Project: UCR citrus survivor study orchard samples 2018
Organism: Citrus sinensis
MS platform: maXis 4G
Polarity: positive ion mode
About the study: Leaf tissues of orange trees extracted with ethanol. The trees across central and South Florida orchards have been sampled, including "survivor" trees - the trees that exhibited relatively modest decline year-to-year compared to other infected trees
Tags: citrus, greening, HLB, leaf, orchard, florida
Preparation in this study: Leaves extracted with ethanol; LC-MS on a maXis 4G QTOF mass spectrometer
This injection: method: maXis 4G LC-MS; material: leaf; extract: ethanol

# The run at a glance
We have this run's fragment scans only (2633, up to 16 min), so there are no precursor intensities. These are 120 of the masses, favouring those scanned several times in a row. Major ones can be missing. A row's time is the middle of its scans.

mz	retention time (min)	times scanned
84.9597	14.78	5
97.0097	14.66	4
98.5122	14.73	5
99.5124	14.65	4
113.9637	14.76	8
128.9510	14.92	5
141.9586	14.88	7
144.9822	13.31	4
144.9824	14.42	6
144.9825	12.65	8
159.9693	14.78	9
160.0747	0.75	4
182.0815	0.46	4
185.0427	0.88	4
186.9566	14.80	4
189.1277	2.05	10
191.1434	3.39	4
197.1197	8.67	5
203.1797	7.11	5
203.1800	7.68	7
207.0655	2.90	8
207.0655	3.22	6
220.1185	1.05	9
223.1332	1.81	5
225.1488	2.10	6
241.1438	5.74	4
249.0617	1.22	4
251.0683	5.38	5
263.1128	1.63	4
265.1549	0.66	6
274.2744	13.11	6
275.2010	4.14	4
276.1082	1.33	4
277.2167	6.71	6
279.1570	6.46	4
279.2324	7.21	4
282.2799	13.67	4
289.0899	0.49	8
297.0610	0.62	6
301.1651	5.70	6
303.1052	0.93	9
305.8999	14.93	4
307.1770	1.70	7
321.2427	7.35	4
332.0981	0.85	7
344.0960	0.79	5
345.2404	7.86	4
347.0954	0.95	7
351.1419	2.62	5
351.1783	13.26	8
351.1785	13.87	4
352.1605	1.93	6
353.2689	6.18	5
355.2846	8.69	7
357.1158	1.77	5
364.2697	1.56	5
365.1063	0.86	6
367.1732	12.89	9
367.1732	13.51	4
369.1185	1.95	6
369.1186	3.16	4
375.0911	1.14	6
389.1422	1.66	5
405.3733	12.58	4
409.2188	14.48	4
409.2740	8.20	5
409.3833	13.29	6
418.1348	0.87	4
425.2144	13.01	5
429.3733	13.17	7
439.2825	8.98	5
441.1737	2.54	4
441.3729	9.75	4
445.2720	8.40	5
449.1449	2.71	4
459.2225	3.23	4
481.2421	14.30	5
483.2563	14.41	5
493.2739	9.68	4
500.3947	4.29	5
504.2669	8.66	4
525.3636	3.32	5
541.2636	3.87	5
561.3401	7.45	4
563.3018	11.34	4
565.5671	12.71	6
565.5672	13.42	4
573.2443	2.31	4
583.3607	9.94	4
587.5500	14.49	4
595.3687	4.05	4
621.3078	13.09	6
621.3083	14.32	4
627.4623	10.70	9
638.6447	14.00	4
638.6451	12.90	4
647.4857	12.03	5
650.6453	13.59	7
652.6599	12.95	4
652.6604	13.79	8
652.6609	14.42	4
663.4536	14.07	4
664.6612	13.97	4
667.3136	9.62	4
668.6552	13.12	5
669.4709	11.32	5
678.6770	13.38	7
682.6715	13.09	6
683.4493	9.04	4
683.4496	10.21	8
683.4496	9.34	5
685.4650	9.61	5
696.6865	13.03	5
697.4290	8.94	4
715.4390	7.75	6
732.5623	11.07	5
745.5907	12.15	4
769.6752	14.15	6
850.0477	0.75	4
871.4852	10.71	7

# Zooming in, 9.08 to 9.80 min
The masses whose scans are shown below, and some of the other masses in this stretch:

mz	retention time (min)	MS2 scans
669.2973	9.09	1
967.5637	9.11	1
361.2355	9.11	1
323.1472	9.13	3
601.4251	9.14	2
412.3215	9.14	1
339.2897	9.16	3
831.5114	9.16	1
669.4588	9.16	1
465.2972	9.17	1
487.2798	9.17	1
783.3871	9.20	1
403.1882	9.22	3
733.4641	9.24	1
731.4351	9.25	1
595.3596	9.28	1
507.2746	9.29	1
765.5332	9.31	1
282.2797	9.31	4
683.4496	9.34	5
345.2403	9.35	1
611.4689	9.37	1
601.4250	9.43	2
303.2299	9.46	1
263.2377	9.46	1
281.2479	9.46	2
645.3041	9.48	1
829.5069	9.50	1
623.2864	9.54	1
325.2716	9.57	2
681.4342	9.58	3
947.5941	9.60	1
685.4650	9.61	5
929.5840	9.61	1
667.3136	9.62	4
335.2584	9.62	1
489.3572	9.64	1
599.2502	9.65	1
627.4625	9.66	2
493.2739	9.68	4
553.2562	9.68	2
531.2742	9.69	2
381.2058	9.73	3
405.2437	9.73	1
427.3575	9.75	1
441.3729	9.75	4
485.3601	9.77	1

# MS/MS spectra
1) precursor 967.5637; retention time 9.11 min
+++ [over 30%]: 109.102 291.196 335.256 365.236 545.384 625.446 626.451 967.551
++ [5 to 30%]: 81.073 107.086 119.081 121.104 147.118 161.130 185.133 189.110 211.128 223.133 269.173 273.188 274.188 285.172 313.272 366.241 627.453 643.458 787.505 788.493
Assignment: Mass differences fit C12H20O10 to 643.458. Low-mass fragments fit 107.086 C8H11+.

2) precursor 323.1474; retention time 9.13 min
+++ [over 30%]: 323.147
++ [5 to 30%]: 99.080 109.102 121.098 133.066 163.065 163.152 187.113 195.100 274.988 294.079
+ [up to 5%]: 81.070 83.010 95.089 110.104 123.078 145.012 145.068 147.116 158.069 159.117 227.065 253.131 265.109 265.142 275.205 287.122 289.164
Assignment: Best ion formula, uncertain: C15H24NaO6+. The call may need more than this one scan.

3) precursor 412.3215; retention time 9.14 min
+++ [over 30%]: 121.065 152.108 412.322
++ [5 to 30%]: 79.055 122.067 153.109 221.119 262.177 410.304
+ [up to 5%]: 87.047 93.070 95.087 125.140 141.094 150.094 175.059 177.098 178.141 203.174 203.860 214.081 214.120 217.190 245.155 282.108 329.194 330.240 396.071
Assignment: Composition C27H42NO2+; not identified further. Estimated probability 1.00.
Assigned peaks: 79.055 C6H7+; 93.070 C7H9+; 121.065 C8H9O+; 152.108 C9H14NO+; 412.322 precursor

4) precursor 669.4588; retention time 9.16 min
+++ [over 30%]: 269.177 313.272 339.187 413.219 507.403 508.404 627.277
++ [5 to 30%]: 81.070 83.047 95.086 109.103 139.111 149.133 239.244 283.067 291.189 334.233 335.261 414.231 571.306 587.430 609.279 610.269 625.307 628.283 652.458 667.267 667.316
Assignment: Low-mass fragments fit 95.086 C7H11+, 81.070 C6H9+.

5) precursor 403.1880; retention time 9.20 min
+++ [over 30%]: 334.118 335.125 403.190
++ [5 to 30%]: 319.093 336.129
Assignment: Likely formula C24H28O4 ([M+Na]+, ion C24H28NaO4+). Estimated probability 0.98.
Chance of each structure for C24H28O4 [M+Na]+: 0.26 Ponfolin, C=CC(C)(C)Oc1c2c(c(C(C)(C)C=C)c3oc(=O)ccc13)OC(C)(C)C=C2; 0.04 Clausarin, C=CC(C)(C)c1cc2c(O)c3c(c(C(C)(C)C=C)c2oc1=O)OC(C)(C)C=C3; 0.70 none of these
Assigned peaks: 334.118 C19H19NaO4+•; 335.125 C19H20NaO4+ (loss of C5H8); 403.190 precursor

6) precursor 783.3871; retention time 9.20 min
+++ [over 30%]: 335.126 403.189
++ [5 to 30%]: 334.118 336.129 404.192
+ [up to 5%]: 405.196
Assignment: Appears at about the same time as scan 5, and together they fit one molecule, C24H28O4, as [M+Na]+ there and [2M+Na]+ here. That would make the ion C48H56NaO8+.
Assigned peaks: 334.118 C19H19NaO4+•; 335.126 C19H20NaO4+; 403.189 C24H28NaO4+

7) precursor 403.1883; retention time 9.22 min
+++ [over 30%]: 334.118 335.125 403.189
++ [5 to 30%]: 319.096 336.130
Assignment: Likely formula C24H28O4 ([M+Na]+, ion C24H28NaO4+). Estimated probability 0.98.
Chance of each structure for C24H28O4 [M+Na]+: 0.26 Ponfolin, C=CC(C)(C)Oc1c2c(c(C(C)(C)C=C)c3oc(=O)ccc13)OC(C)(C)C=C2; 0.04 Clausarin, C=CC(C)(C)c1cc2c(O)c3c(c(C(C)(C)C=C)c2oc1=O)OC(C)(C)C=C3; 0.70 none of these
Assigned peaks: 334.118 C19H19NaO4+•; 335.125 C19H20NaO4+ (loss of C5H8); 403.189 precursor

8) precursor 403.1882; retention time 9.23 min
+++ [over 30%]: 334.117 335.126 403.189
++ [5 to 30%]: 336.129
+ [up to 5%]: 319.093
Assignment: Likely formula C24H28O4 ([M+Na]+, ion C24H28NaO4+). Estimated probability 0.98.
Chance of each structure for C24H28O4 [M+Na]+: 0.26 Ponfolin, C=CC(C)(C)Oc1c2c(c(C(C)(C)C=C)c3oc(=O)ccc13)OC(C)(C)C=C2; 0.04 Clausarin, C=CC(C)(C)c1cc2c(O)c3c(c(C(C)(C)C=C)c2oc1=O)OC(C)(C)C=C3; 0.70 none of these
Assigned peaks: 334.117 C19H19NaO4+•; 335.126 C19H20NaO4+ (loss of C5H8); 403.189 precursor

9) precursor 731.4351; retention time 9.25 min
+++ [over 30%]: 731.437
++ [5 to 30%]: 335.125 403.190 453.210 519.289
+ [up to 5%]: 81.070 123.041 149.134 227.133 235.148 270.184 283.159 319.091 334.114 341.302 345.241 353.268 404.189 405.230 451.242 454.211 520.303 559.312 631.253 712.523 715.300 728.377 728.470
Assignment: Low-mass fragments fit 81.070 C6H9+.

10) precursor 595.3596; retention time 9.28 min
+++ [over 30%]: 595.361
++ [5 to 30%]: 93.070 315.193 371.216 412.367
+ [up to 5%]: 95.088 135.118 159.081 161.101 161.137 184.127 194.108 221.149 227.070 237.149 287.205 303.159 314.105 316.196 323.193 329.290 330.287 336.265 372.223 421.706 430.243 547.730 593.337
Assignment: Best ion formula, uncertain: C34H52NaO7+. A better scan would help confirm this.

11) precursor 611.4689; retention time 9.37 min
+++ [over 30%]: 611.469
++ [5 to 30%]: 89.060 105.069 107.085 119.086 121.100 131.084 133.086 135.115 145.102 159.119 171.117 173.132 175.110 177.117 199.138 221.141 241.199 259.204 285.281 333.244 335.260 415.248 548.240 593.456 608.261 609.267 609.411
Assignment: Best ion formula, uncertain: C39H63O5+.

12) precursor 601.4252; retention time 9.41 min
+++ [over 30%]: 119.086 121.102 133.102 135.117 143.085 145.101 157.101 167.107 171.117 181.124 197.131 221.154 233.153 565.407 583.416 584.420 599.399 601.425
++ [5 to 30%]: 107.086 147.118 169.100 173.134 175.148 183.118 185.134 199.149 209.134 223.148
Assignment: Composition C40H57O4+; not identified further. Estimated probability 1.00. Likely class: Prenol lipids.
Assigned peaks: 107.086 C8H11+; 119.086 C9H11+; 121.102 C9H13+; 133.102 C10H13+; 135.117 C10H15+; 143.085 C11H11+; 145.101 C11H13+; 147.118 C11H15+; 157.101 C12H13+; 167.107 C10H15O2+; 171.117 C13H15+; 175.148 C13H19+; 183.118 C14H15+; 199.149 C15H19+; 221.154 C14H21O2+; 223.148 C17H19+; 233.153 C15H21O2+; 583.416 C40H55O3+ (loss of H2O); 601.425 precursor

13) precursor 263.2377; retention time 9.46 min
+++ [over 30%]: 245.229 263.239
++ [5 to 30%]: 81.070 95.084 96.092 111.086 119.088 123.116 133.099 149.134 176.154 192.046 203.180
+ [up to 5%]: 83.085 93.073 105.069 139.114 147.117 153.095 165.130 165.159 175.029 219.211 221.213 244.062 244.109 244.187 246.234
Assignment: Composition C18H31O+; not identified further.

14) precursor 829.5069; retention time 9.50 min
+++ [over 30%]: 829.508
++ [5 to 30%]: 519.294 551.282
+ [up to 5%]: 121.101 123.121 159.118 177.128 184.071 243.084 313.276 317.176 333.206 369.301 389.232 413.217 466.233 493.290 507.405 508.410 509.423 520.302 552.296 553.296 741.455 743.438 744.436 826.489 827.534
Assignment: Low-mass fragments fit 121.101 C9H13+.

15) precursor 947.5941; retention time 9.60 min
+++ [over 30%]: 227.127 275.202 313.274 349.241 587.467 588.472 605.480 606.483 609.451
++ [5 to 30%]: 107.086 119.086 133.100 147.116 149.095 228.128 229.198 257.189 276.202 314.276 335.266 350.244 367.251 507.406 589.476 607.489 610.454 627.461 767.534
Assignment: Low-mass fragments fit 119.086 C9H11+.

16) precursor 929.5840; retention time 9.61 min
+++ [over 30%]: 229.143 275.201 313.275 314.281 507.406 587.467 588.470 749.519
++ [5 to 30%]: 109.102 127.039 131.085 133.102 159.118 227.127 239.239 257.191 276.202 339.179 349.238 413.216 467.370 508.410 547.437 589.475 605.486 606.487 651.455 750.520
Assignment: Mass differences fit C6H12O6 to 749.519. Low-mass fragments fit 133.102 C10H13+, 131.085 C10H11+.

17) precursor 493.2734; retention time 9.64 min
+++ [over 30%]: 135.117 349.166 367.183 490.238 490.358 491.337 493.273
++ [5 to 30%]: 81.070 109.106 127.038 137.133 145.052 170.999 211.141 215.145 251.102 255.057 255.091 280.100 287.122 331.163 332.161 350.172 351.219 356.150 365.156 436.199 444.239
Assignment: Low-mass fragments fit 137.133 C10H17+, 135.117 C10H15+, 81.070 C6H9+.

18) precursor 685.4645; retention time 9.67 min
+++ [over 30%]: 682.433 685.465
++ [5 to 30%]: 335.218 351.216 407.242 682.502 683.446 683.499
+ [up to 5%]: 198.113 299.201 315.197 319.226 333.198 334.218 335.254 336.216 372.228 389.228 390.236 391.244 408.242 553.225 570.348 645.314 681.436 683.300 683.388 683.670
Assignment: Best ion formula, uncertain: C39H66NaO8+.

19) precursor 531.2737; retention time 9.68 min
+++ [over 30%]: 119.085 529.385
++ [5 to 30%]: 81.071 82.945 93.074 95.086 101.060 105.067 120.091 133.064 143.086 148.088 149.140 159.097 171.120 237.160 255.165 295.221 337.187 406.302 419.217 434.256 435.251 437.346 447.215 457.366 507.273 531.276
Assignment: Best ion formula, uncertain: C29H35F4N4O+. A better scan would help confirm this. Estimated probability 0.79.
Assigned peaks: 95.086 C7H11+; 119.085 C9H11+; 133.064 C9H9O+; 148.088 C5H11FN3O+; 149.140 C5H17N4O+; 435.251 C24H32F3N3O+•; 531.276 precursor

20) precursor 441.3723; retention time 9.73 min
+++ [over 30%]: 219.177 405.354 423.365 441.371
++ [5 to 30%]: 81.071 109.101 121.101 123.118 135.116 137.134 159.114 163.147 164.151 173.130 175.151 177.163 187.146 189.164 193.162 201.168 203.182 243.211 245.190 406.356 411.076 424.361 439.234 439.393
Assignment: Composition C30H49O2+; not identified further.

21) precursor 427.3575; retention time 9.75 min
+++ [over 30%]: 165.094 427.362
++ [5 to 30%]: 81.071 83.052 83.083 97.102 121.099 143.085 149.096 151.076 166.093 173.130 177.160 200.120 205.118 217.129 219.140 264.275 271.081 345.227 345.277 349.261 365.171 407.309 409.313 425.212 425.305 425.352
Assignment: Low-mass fragments fit 151.076 C9H11O2+, 149.096 C10H13O+, 97.102 C7H13+.

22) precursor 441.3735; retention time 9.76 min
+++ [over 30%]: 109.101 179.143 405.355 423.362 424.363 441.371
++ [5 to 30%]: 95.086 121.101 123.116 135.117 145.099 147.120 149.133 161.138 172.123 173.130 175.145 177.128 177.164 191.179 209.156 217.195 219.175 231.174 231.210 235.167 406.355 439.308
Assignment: Composition C30H49O2+; not identified further. Estimated probability 1.00.
Assigned peaks: 95.086 C7H11+; 109.101 C8H13+; 121.101 C9H13+; 123.116 C9H15+; 135.117 C10H15+; 149.133 C11H17+; 177.128 C12H17O+; 177.164 C13H21+; 179.143 C12H19O+; 191.179 C14H23+; 217.195 C16H25+; 219.175 C15H23O+; 231.174 C16H23O+; 231.210 C17H27+; 423.362 C30H47O+ (loss of H2O); 441.371 precursor

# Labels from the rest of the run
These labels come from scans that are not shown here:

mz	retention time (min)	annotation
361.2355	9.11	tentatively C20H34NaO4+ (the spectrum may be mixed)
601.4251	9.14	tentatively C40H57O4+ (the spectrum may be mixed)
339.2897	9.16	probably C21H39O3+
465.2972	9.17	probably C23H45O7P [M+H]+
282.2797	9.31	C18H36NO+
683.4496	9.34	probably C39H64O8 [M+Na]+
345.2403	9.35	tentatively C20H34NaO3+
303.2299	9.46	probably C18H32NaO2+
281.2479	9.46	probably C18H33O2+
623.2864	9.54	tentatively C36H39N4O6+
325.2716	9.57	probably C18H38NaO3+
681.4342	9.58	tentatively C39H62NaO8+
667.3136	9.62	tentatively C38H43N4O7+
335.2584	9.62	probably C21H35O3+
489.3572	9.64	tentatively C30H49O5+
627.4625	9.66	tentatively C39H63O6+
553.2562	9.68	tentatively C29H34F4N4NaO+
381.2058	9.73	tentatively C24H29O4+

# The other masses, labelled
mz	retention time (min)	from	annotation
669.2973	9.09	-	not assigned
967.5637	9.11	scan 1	not assigned
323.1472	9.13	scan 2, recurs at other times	tentatively C15H24NaO6+ (perhaps background, or a peak's tail)
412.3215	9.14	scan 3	C27H42NO2+
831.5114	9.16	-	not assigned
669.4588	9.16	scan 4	not assigned
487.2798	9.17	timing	probably [M+Na]+ of the molecule that gives 465.2972 (C23H45O7P)
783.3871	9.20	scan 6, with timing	probably [2M+Na]+ of the molecule that gives 403.1882 (C24H28O4)
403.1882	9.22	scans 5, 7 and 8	probably C24H28O4 [M+Na]+
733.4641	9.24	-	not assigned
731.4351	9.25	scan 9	not assigned
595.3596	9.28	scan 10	tentatively C34H52NaO7+
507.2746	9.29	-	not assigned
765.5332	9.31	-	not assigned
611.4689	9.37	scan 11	tentatively C39H63O5+
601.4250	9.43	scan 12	C40H57O4+
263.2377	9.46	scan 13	probably C18H31O+
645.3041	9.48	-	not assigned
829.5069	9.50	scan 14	not assigned
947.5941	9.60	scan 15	not assigned
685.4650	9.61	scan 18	tentatively C39H66NaO8+
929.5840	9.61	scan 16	not assigned
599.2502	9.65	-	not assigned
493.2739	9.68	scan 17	not assigned
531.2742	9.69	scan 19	tentatively C29H35F4N4O+
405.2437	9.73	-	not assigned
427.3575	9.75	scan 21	not assigned
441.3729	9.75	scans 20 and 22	probably C30H49O2+
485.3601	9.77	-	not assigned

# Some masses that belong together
- At 9.17 min, 2 masses probably come from one molecule, C23H45O7P: 465.2972 [M+H]+ and 487.2798 [M+Na]+.
- At 9.22 min, 2 masses probably come from one molecule, C24H28O4: 403.1882 [M+Na]+ and 783.3871 [2M+Na]+.